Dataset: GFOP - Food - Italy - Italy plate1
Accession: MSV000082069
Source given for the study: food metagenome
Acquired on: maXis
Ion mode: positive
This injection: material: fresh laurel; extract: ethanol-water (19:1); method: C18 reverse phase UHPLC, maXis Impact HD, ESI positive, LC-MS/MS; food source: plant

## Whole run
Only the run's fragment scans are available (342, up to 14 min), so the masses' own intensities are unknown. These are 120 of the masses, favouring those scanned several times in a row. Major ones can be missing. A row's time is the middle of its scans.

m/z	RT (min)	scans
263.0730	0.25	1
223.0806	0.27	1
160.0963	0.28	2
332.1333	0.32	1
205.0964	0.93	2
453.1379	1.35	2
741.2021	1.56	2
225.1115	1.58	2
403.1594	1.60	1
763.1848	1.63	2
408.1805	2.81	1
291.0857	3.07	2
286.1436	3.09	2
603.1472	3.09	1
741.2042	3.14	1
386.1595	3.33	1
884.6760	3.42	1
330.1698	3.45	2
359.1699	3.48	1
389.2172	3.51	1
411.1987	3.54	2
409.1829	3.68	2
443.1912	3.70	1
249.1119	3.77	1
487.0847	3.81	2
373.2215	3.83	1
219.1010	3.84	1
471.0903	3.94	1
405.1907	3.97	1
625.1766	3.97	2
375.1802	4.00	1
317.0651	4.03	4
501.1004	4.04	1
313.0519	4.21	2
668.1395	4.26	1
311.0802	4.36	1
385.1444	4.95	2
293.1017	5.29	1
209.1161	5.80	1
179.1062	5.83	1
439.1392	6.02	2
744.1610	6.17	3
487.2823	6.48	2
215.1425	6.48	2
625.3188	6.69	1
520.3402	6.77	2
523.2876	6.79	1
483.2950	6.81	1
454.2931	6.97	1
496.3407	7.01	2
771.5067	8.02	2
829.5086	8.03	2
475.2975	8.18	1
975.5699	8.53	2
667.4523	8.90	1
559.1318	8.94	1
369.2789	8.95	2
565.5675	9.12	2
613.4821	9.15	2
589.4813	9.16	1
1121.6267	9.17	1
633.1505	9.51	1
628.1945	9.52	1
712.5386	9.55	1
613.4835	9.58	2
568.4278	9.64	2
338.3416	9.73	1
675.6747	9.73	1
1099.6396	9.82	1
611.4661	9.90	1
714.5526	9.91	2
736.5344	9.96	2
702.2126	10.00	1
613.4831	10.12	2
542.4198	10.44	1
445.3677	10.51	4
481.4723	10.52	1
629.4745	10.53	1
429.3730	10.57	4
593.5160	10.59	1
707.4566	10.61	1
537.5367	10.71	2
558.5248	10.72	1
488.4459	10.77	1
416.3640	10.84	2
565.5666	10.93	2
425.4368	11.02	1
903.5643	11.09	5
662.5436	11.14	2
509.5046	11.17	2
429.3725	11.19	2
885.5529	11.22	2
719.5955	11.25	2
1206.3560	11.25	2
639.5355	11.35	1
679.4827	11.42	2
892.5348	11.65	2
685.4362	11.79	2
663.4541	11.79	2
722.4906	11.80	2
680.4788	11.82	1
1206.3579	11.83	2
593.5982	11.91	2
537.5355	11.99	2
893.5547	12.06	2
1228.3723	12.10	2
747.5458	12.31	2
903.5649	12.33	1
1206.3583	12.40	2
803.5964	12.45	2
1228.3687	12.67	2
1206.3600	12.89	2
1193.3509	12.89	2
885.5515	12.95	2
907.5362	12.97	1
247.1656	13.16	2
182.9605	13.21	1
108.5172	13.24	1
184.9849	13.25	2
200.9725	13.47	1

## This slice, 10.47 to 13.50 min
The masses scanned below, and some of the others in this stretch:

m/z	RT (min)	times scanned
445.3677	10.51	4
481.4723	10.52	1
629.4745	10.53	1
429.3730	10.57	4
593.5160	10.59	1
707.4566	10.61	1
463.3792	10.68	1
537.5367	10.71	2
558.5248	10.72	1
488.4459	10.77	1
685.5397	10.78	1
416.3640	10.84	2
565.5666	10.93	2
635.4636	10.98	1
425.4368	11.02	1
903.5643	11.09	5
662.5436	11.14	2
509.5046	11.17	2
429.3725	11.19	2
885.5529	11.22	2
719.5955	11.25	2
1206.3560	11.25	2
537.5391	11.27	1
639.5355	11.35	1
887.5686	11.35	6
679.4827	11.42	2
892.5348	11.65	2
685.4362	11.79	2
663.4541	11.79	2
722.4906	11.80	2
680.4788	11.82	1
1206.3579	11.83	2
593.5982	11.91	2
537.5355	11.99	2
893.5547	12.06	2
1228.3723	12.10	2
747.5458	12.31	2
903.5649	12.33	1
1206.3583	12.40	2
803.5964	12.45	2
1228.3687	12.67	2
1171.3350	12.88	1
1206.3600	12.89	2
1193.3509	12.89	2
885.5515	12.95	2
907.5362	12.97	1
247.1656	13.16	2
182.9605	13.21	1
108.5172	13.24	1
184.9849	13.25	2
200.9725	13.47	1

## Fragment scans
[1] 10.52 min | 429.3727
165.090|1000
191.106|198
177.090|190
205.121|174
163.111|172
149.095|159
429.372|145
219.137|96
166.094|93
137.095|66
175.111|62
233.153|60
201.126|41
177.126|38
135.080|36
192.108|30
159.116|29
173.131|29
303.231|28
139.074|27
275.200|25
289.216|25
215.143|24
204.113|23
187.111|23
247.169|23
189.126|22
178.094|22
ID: Ion C29H49O2+, likely [M+H]+ of C29H48O2; structure open. Class: Prenol lipids.
Peak assignments: 137.095 C9H13O+; 149.095 C10H13O+; 163.111 C11H15O+; 165.090 C10H13O2+; 175.111 C12H15O+; 177.090 C11H13O2+; 191.106 C12H15O2+; 201.126 C14H17O+; 205.121 C13H17O2+; 219.137 C14H19O2+; 233.153 C15H21O2+; 429.372 C29H49O2+ precursor

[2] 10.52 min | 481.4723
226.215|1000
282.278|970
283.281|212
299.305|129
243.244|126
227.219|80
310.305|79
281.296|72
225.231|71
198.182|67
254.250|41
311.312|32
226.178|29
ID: Ion C30H61N2O2+, likely [M+H]+ of C30H60N2O2; structure open.
Possible structures for C30H60N2O2 [M+H]+ (probability): 0.18 CCCCCCCCCCCCCCCC(=O)NCCNC(=O)CCCCCCCCCCC (in silico); 0.82 something else
Peak assignments: 225.231 C14H29N2+; 226.215 C14H28NO+; 282.278 C18H36NO+; 299.305 C18H39N2O+

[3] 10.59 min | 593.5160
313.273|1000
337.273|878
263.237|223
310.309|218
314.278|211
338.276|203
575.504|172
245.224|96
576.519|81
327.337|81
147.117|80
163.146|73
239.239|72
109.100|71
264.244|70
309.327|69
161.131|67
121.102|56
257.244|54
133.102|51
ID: Ion C37H69O5+, likely [M+H]+ of C37H68O5; structure open. Class: Glycerolipids.
Peak assignments: 109.100 C8H13+; 121.102 C9H13+; 161.131 C12H17+; 245.224 C18H29+; 263.237 C18H31O+; 313.273 C19H37O3+; 337.273 C21H37O3+; 575.504 C37H67O4+ (H2O lost)

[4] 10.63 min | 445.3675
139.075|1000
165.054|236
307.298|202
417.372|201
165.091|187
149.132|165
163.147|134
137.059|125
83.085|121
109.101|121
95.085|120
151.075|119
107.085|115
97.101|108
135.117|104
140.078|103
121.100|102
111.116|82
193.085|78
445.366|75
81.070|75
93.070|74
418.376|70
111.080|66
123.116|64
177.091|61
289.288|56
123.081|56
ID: Ion formula C29H49O3+; adduct and structure open.
Peak assignments: 81.070 C6H9+; 83.085 C6H11+; 93.070 C7H9+; 95.085 C7H11+; 97.101 C7H13+; 107.085 C8H11+; 109.101 C8H13+; 111.080 C7H11O+; 111.116 C8H15+; 121.100 C9H13+; 123.081 C8H11O+; 123.116 C9H15+; 135.117 C10H15+; 137.059 C8H9O2+; 139.075 C8H11O2+; 149.132 C11H17+; 151.075 C9H11O2+; 163.147 C12H19+; 165.054 C9H9O3+; 165.091 C10H13O2+; 177.091 C11H13O2+; 193.085 C11H13O3+; 289.288 C21H37+; 307.298 C21H39O+; 417.372 C28H49O2+ (CO lost); 445.366 C29H49O3+ precursor

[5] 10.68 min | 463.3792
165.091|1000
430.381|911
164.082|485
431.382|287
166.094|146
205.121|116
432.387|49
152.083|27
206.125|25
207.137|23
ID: Ion formula probably C29H51O4+. This ion alone may not settle the call.
Peak assignments: 164.082 C10H12O2+•; 165.091 C10H13O2+; 205.121 C13H17O2+

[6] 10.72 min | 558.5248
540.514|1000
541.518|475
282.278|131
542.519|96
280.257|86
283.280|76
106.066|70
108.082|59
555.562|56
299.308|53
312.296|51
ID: Ion formula probably C37H68NO2+.
Peak assignments: 282.278 C18H36NO+; 540.514 C37H66NO+ (H2O lost)

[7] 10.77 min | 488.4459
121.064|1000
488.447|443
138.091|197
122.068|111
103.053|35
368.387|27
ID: Tentatively N-Tetracosanoyltyramine, CCCCCCCCCCCCCCCCCCCCCCCC(=O)NCCc1ccc(O)cc1 or a related isomer (C32H57NO2, [M+H]+). Class: Phenols.
Peak assignments: 121.064 C8H9O+; 138.091 C8H12NO+; 488.447 C32H58NO2+ precursor

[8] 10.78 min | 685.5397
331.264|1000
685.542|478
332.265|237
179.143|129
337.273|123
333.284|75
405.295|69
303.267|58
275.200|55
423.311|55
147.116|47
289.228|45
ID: Ion formula probably C41H74NaO6+. A better scan would help confirm this.
Peak assignments: 147.116 C11H15+; 179.143 C12H19O+; 275.200 C18H27O2+; 303.267 C21H35O+; 331.264 C22H35O2+; 337.273 C21H37O3+; 405.295 C23H42NaO4+; 423.311 C25H43O5+; 685.542 C41H74NaO6+ precursor

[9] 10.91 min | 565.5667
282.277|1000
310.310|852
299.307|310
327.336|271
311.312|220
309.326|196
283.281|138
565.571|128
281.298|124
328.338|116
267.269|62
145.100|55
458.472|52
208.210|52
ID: Tentatively N-[2-(hexadecanoylamino)ethyl]octadecanamide, CCCCCCCCCCCCCCCCCC(=O)NCCNC(=O)CCCCCCCCCCCCCCC or a related isomer (C36H72N2O2, [M+H]+). Class: Fatty Acyls.
Possible structures for C36H72N2O2 [M+H]+ (probability): 0.43 N-[2-(hexadecanoylamino)ethyl]octadecanamide, CCCCCCCCCCCCCCCCCC(=O)NCCNC(=O)CCCCCCCCCCCCCCC; 0.57 something else
Peak assignments: 145.100 C11H13+; 267.269 C18H35O+; 282.277 C18H36NO+; 309.326 C20H41N2+; 310.310 C20H40NO+; 327.336 C20H43N2O+

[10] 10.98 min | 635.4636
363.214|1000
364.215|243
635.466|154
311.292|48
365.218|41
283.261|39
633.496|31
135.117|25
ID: Ion formula probably C39H64NaO5+.
Peak assignments: 311.292 C20H39O2+; 635.466 C39H64NaO5+ precursor

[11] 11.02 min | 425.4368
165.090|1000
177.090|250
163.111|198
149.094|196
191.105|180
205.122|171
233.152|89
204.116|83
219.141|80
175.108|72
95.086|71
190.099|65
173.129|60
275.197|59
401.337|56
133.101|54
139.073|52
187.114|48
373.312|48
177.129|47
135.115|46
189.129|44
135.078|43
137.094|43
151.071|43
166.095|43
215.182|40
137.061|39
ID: By mass alone: 133.101 C10H13+, 95.086 C7H11+. Candidate ion formulas, none certain: C28H57O2+, score 0.61. The first would be C28H56O2 as [M+H]+.

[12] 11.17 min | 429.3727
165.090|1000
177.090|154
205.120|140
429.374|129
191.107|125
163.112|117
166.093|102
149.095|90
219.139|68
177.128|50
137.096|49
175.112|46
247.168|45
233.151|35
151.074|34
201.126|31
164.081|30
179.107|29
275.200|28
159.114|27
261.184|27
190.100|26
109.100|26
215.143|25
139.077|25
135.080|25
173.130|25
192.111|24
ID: Ion formula C29H49O2+; adduct and structure open. Class: Prenol lipids.
Possible structures (probability): 0.12 Cc1c(C)c2c(c(C)c1O)C=CC(C)(CCCC(C)CCCC(C)CCCC(C)C)O2 as [M+H]+; 0.09 Tocopherylquinone, CC1=C(C)C(=O)C(CCC(C)(O)CCCC(C)CCCC(C)CCCC(C)C)=C(C)C1=O as [M+H-H2O]+; 0.04 Cc1c(C)c2c(c(C)c1O)CCC(C)(CCCC(C)CCCC(C)CCCC(C)(C)O)O2 as [M+H-H2O]+; 0.03 13-hydroxy-alpha-tocopherol, Cc1c(C)c2c(c(C)c1O)CCC(C)(CCCC(C)CCCC(C)CCCC(C)CO)O2 as [M+H-H2O]+; 0.72 something else
Peak assignments: 137.096 C9H13O+; 149.095 C10H13O+; 163.112 C11H15O+; 165.090 C10H13O2+; 175.112 C12H15O+; 177.090 C11H13O2+; 191.107 C12H15O2+; 247.168 C16H23O2+; 429.374 C29H49O2+ precursor

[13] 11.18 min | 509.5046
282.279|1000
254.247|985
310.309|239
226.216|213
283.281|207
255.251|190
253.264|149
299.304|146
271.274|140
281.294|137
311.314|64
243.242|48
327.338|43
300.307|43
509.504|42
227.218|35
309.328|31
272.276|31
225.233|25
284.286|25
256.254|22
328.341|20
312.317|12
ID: Tentatively N-[2-(tetradecanoylamino)ethyl]hexadecanamide, CCCCCCCCCCCCCCCC(=O)NCCNC(=O)CCCCCCCCCCCCC or a related isomer (C32H64N2O2, [M+H]+).
Peak assignments: 226.216 C14H28NO+; 243.242 C14H31N2O+; 253.264 C16H33N2+; 254.247 C16H32NO+; 271.274 C16H35N2O+; 281.294 C18H37N2+; 282.279 C18H36NO+; 299.304 C18H39N2O+; 310.309 C20H40NO+; 327.338 C20H43N2O+; 509.504 C32H65N2O2+ precursor

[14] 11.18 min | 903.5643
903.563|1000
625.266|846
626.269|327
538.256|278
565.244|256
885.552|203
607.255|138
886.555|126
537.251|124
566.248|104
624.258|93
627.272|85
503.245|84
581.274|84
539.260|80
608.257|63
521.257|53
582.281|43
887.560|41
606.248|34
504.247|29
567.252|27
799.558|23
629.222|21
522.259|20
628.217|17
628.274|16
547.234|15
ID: Ion formula probably C55H75N4O7+. This ion alone may not settle the call.
Peak assignments: 537.251 C32H33N4O4+; 565.244 C33H33N4O5+; 581.274 C34H37N4O5+; 582.281 C36H40NO6+; 607.255 C35H35N4O6+; 624.258 C35H36N4O7+•; 625.266 C35H37N4O7+; 885.552 C55H73N4O6+ (H2O lost); 886.555 C55H74N4O6+•; 903.563 C55H75N4O7+ precursor

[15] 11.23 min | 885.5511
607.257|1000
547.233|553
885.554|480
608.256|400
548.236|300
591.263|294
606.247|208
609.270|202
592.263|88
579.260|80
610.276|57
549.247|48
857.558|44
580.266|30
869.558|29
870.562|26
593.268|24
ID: Ion C55H73N4O6+, likely [M+H]+ of C55H72N4O6; structure open. Class: Tetrapyrroles and derivatives.
Peak assignments: 547.233 C33H31N4O4+; 549.247 C33H33N4O4+; 579.260 C34H35N4O5+; 591.263 C37H37NO6+•; 592.263 C37H38NO6+; 606.247 C35H34N4O6+•; 607.257 C35H35N4O6+; 609.270 C35H37N4O6+; 857.558 C54H73N4O5+ (CO lost); 885.554 C55H73N4O6+ precursor

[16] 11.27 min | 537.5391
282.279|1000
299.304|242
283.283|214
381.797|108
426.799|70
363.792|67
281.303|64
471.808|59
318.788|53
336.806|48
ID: Tentatively N-[2-(hexadecanoylamino)ethyl]hexadecanamide, CCCCCCCCCCCCCCCC(=O)NCCNC(=O)CCCCCCCCCCCCCCC or a related isomer (C34H68N2O2, [M+H]+). Class: Fatty Acyls.
Peak assignments: 282.279 C18H36NO+; 299.304 C18H39N2O+

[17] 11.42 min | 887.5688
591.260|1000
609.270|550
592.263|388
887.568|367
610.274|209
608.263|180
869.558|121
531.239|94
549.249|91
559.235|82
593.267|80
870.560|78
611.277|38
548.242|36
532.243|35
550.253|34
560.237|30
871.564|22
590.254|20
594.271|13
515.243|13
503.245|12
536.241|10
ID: Ion formula probably C55H75N4O6+. The call may need more than this one scan.
Possible structures for C55H74N4O6 [M+H]+ (probability): 0.10 Bacteriochlorophyll B, CC=C1c2cc3[nH]c4c(c3C)C(=O)C(C(=O)OC)c4c3nc(cc4[nH]c(cc(n2)C1C)c(C(C)=O)c4C)C(C)C3CCC(=O)OCC=C(C)CCCC(C)CCCC(C)CCCC(C)C; 0.03 C=Cc1c2[nH]c(c1C)C=C1NC(=C3c4[nH]c(c(C)c4C(=O)C3C(=O)OC)C=c3[nH]c(c(C=O)c3CC)=C2)C(CCC(=O)OCC=C(C)CCCC(C)CCCC(C)CCCC(C)C)C1C; 0.87 something else
Peak assignments: 531.239 C33H31N4O3+; 549.249 C33H33N4O4+; 559.235 C34H31N4O4+; 591.260 C35H35N4O5+; 608.263 C35H36N4O6+•; 609.270 C35H37N4O6+; 869.558 C55H73N4O5+ (H2O lost); 887.568 C55H75N4O6+ precursor

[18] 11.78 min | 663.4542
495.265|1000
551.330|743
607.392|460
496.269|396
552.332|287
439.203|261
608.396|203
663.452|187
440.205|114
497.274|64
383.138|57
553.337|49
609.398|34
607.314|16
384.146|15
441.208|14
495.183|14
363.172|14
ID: Neutral formula C42H63O4P ([M+H]+); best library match Tris(2,4-di-tert-butylphenyl)phosphate, SMILES CC(C)(C)c1ccc(OP(=O)(Oc2ccc(C(C)(C)C)cc2C(C)(C)C)Oc2ccc(C(C)(C)C)cc2C(C)(C)C)c(C(C)(C)C)c1.
Peak assignments: 383.138 C22H24O4P+; 439.203 C26H32O4P+; 495.265 C30H40O4P+; 551.330 C34H48O4P+; 607.392 C38H56O4P+ (C4H8 lost); 663.452 C42H64O4P+ precursor

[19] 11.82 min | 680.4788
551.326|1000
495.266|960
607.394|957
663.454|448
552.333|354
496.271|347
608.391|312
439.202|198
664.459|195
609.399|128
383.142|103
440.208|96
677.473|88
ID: Appears at about the same time as scan 18, and the two masses fit one molecule, C42H63O4P, as [M+H]+ there and [M+NH4]+ here. Likely Tris(2,4-di-tert-butylphenyl)phosphate, CC(C)(C)c1ccc(OP(=O)(Oc2ccc(C(C)(C)C)cc2C(C)(C)C)Oc2ccc(C(C)(C)C)cc2C(C)(C)C)c(C(C)(C)C)c1 (C42H63O4P, [M+NH4]+). Class: Organic phosphoric acids and derivatives.
Possible structures for C42H63O4P [M+NH4]+ (probability): 0.80 Tris(2,4-di-tert-butylphenyl)phosphate, CC(C)(C)c1ccc(OP(=O)(Oc2ccc(C(C)(C)C)cc2C(C)(C)C)Oc2ccc(C(C)(C)C)cc2C(C)(C)C)c(C(C)(C)C)c1; 0.20 something else
Peak assignments: 439.202 C26H32O4P+; 495.266 C30H40O4P+; 551.326 C34H48O4P+; 552.333 C34H49O4P+•; 663.454 C42H64O4P+ (NH3 lost)

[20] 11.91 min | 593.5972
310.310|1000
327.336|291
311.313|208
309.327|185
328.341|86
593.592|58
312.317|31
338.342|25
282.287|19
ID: Likely CCCCCCCCCCCCCCCCCC(=O)NCCNC(=O)CCCCCCCCCCCCCCCCC or a close isomer (C38H76N2O2, [M+H]+). Class: Fatty Acyls.
Peak assignments: 309.327 C20H41N2+; 310.310 C20H40NO+; 327.336 C20H43N2O+; 593.592 C38H77N2O2+ precursor

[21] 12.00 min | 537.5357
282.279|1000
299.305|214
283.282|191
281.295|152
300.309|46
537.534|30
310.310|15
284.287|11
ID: Tentatively N-[2-(hexadecanoylamino)ethyl]hexadecanamide, CCCCCCCCCCCCCCCC(=O)NCCNC(=O)CCCCCCCCCCCCCCC or a related isomer (C34H68N2O2, [M+H]+). Class: Fatty Acyls.
Peak assignments: 281.295 C18H37N2+; 282.279 C18H36NO+; 299.305 C18H39N2O+; 537.534 C34H69N2O2+ precursor

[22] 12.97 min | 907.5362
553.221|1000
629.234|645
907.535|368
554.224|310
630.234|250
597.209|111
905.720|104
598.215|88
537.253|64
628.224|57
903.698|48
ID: Ion formula probably C55H72N4NaO6+.
Possible structures for C55H72N4O6 [M+Na]+ (probability): 0.12 Pheophytin-b, C=Cc1c(C)c2cc3nc(c4c5[nH]c(cc6nc(cc1[nH]2)C(C=O)=C6CC)c(C)c5C(=O)C4C(=O)OC)C(CCC(=O)OCC=C(C)CCCC(C)CCCC(C)CCCC(C)C)C3C; 0.88 something else
Peak assignments: 597.209 C34H30N4NaO5+; 598.215 C36H33NNaO6+; 907.535 C55H72N4NaO6+ precursor

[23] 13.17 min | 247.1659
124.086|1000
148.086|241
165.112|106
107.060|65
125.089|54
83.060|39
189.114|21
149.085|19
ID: Ion formula probably C12H19N6+.
Peak assignments: 107.060 C6H7N2+; 124.086 C6H10N3+; 148.086 C8H10N3+ (C4H9N3 lost); 165.112 C8H13N4+ (C4H6N2 lost)

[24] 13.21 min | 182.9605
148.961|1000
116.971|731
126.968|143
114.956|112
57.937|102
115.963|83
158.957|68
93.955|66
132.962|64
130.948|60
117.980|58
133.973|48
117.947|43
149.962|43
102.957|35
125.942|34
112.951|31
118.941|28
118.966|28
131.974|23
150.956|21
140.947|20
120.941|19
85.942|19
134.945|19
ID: Reads as inorganic or metal-containing ion.

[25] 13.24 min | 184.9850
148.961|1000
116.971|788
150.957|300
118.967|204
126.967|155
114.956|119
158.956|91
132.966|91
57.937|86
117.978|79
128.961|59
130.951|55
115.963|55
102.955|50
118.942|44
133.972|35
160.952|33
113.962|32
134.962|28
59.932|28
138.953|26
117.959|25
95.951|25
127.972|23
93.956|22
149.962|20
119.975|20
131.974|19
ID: Reads as inorganic or metal-containing ion.

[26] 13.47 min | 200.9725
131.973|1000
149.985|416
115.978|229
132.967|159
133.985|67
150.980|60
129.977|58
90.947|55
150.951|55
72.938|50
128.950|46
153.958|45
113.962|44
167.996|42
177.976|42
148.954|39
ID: Reads as inorganic or metal-containing ion.

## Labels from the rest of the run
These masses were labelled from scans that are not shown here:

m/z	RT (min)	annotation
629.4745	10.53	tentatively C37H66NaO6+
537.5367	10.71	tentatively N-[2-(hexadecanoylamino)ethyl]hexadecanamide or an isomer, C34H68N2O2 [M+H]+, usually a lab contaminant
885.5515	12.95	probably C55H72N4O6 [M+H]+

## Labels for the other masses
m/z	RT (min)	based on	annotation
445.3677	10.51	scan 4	C29H49O3+
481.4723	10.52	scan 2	probably C30H60N2O2 [M+H]+
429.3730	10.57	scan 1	probably C29H48O2 [M+H]+
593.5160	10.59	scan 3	probably C37H68O5 [M+H]+
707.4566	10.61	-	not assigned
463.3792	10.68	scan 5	tentatively C29H51O4+
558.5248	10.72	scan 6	tentatively C37H68NO2+
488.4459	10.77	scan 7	tentatively N-Tetracosanoyltyramine or an isomer, C32H57NO2 [M+H]+
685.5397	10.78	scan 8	tentatively C41H74NaO6+
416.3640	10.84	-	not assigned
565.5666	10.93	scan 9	tentatively N-[2-(hexadecanoylamino)ethyl]octadecanamide or an isomer, C36H72N2O2 [M+H]+, usually a lab contaminant
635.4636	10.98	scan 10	tentatively C39H64NaO5+
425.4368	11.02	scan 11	not assigned
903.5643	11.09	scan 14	tentatively C55H75N4O7+
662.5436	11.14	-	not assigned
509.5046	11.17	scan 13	tentatively N-[2-(tetradecanoylamino)ethyl]hexadecanamide or an isomer, C32H64N2O2 [M+H]+, usually a lab contaminant
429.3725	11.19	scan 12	C29H49O2+
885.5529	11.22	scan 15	probably C55H72N4O6 [M+H]+
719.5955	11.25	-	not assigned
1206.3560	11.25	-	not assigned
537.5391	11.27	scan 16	tentatively N-[2-(hexadecanoylamino)ethyl]hexadecanamide or an isomer, C34H68N2O2 [M+H]+, usually a lab contaminant
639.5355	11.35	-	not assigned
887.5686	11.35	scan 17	tentatively C55H75N4O6+
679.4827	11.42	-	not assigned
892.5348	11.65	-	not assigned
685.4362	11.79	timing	probably [M+Na]+ of the molecule that gives 663.4541 (putatively Tris(2,4-di-tert-butylphenyl)phosphate), usually a lab contaminant
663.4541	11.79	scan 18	putatively Tris(2,4-di-tert-butylphenyl)phosphate, C42H63O4P [M+H]+, usually a lab contaminant
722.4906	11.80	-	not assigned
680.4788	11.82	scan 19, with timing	probably [M+NH4]+ of the molecule that gives 663.4541 (putatively Tris(2,4-di-tert-butylphenyl)phosphate), usually a lab contaminant
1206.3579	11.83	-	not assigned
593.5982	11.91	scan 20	likely CCCCCCCCCCCCCCCCCC(=O)NCCNC(=O)CCCCCCCCCCCCCCCCC or an isomer, C38H76N2O2 [M+H]+, usually a lab contaminant
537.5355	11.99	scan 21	tentatively N-[2-(hexadecanoylamino)ethyl]hexadecanamide or an isomer, C34H68N2O2 [M+H]+, usually a lab contaminant
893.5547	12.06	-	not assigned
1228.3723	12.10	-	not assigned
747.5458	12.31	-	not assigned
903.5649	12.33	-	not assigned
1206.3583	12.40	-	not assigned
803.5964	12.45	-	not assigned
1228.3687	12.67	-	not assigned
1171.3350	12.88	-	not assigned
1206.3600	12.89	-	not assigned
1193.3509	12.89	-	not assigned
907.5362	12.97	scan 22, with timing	probably [M+Na]+ of the molecule that gives 885.5515 (C55H72N4O6)
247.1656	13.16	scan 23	tentatively C12H19N6+
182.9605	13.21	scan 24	probably an inorganic or metal-containing ion
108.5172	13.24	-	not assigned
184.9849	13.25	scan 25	probably an inorganic or metal-containing ion
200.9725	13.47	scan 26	probably an inorganic or metal-containing ion

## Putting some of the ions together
- At 11.79 min, 3 masses probably come from one molecule, putatively Tris(2,4-di-tert-butylphenyl)phosphate (C42H63O4P), usually a lab contaminant: 663.4541 [M+H]+, 685.4362 [M+Na]+ and 680.4788 [M+NH4]+.
- At 12.95 min, 2 masses probably come from one molecule, C55H72N4O6: 885.5515 [M+H]+ and 907.5362 [M+Na]+.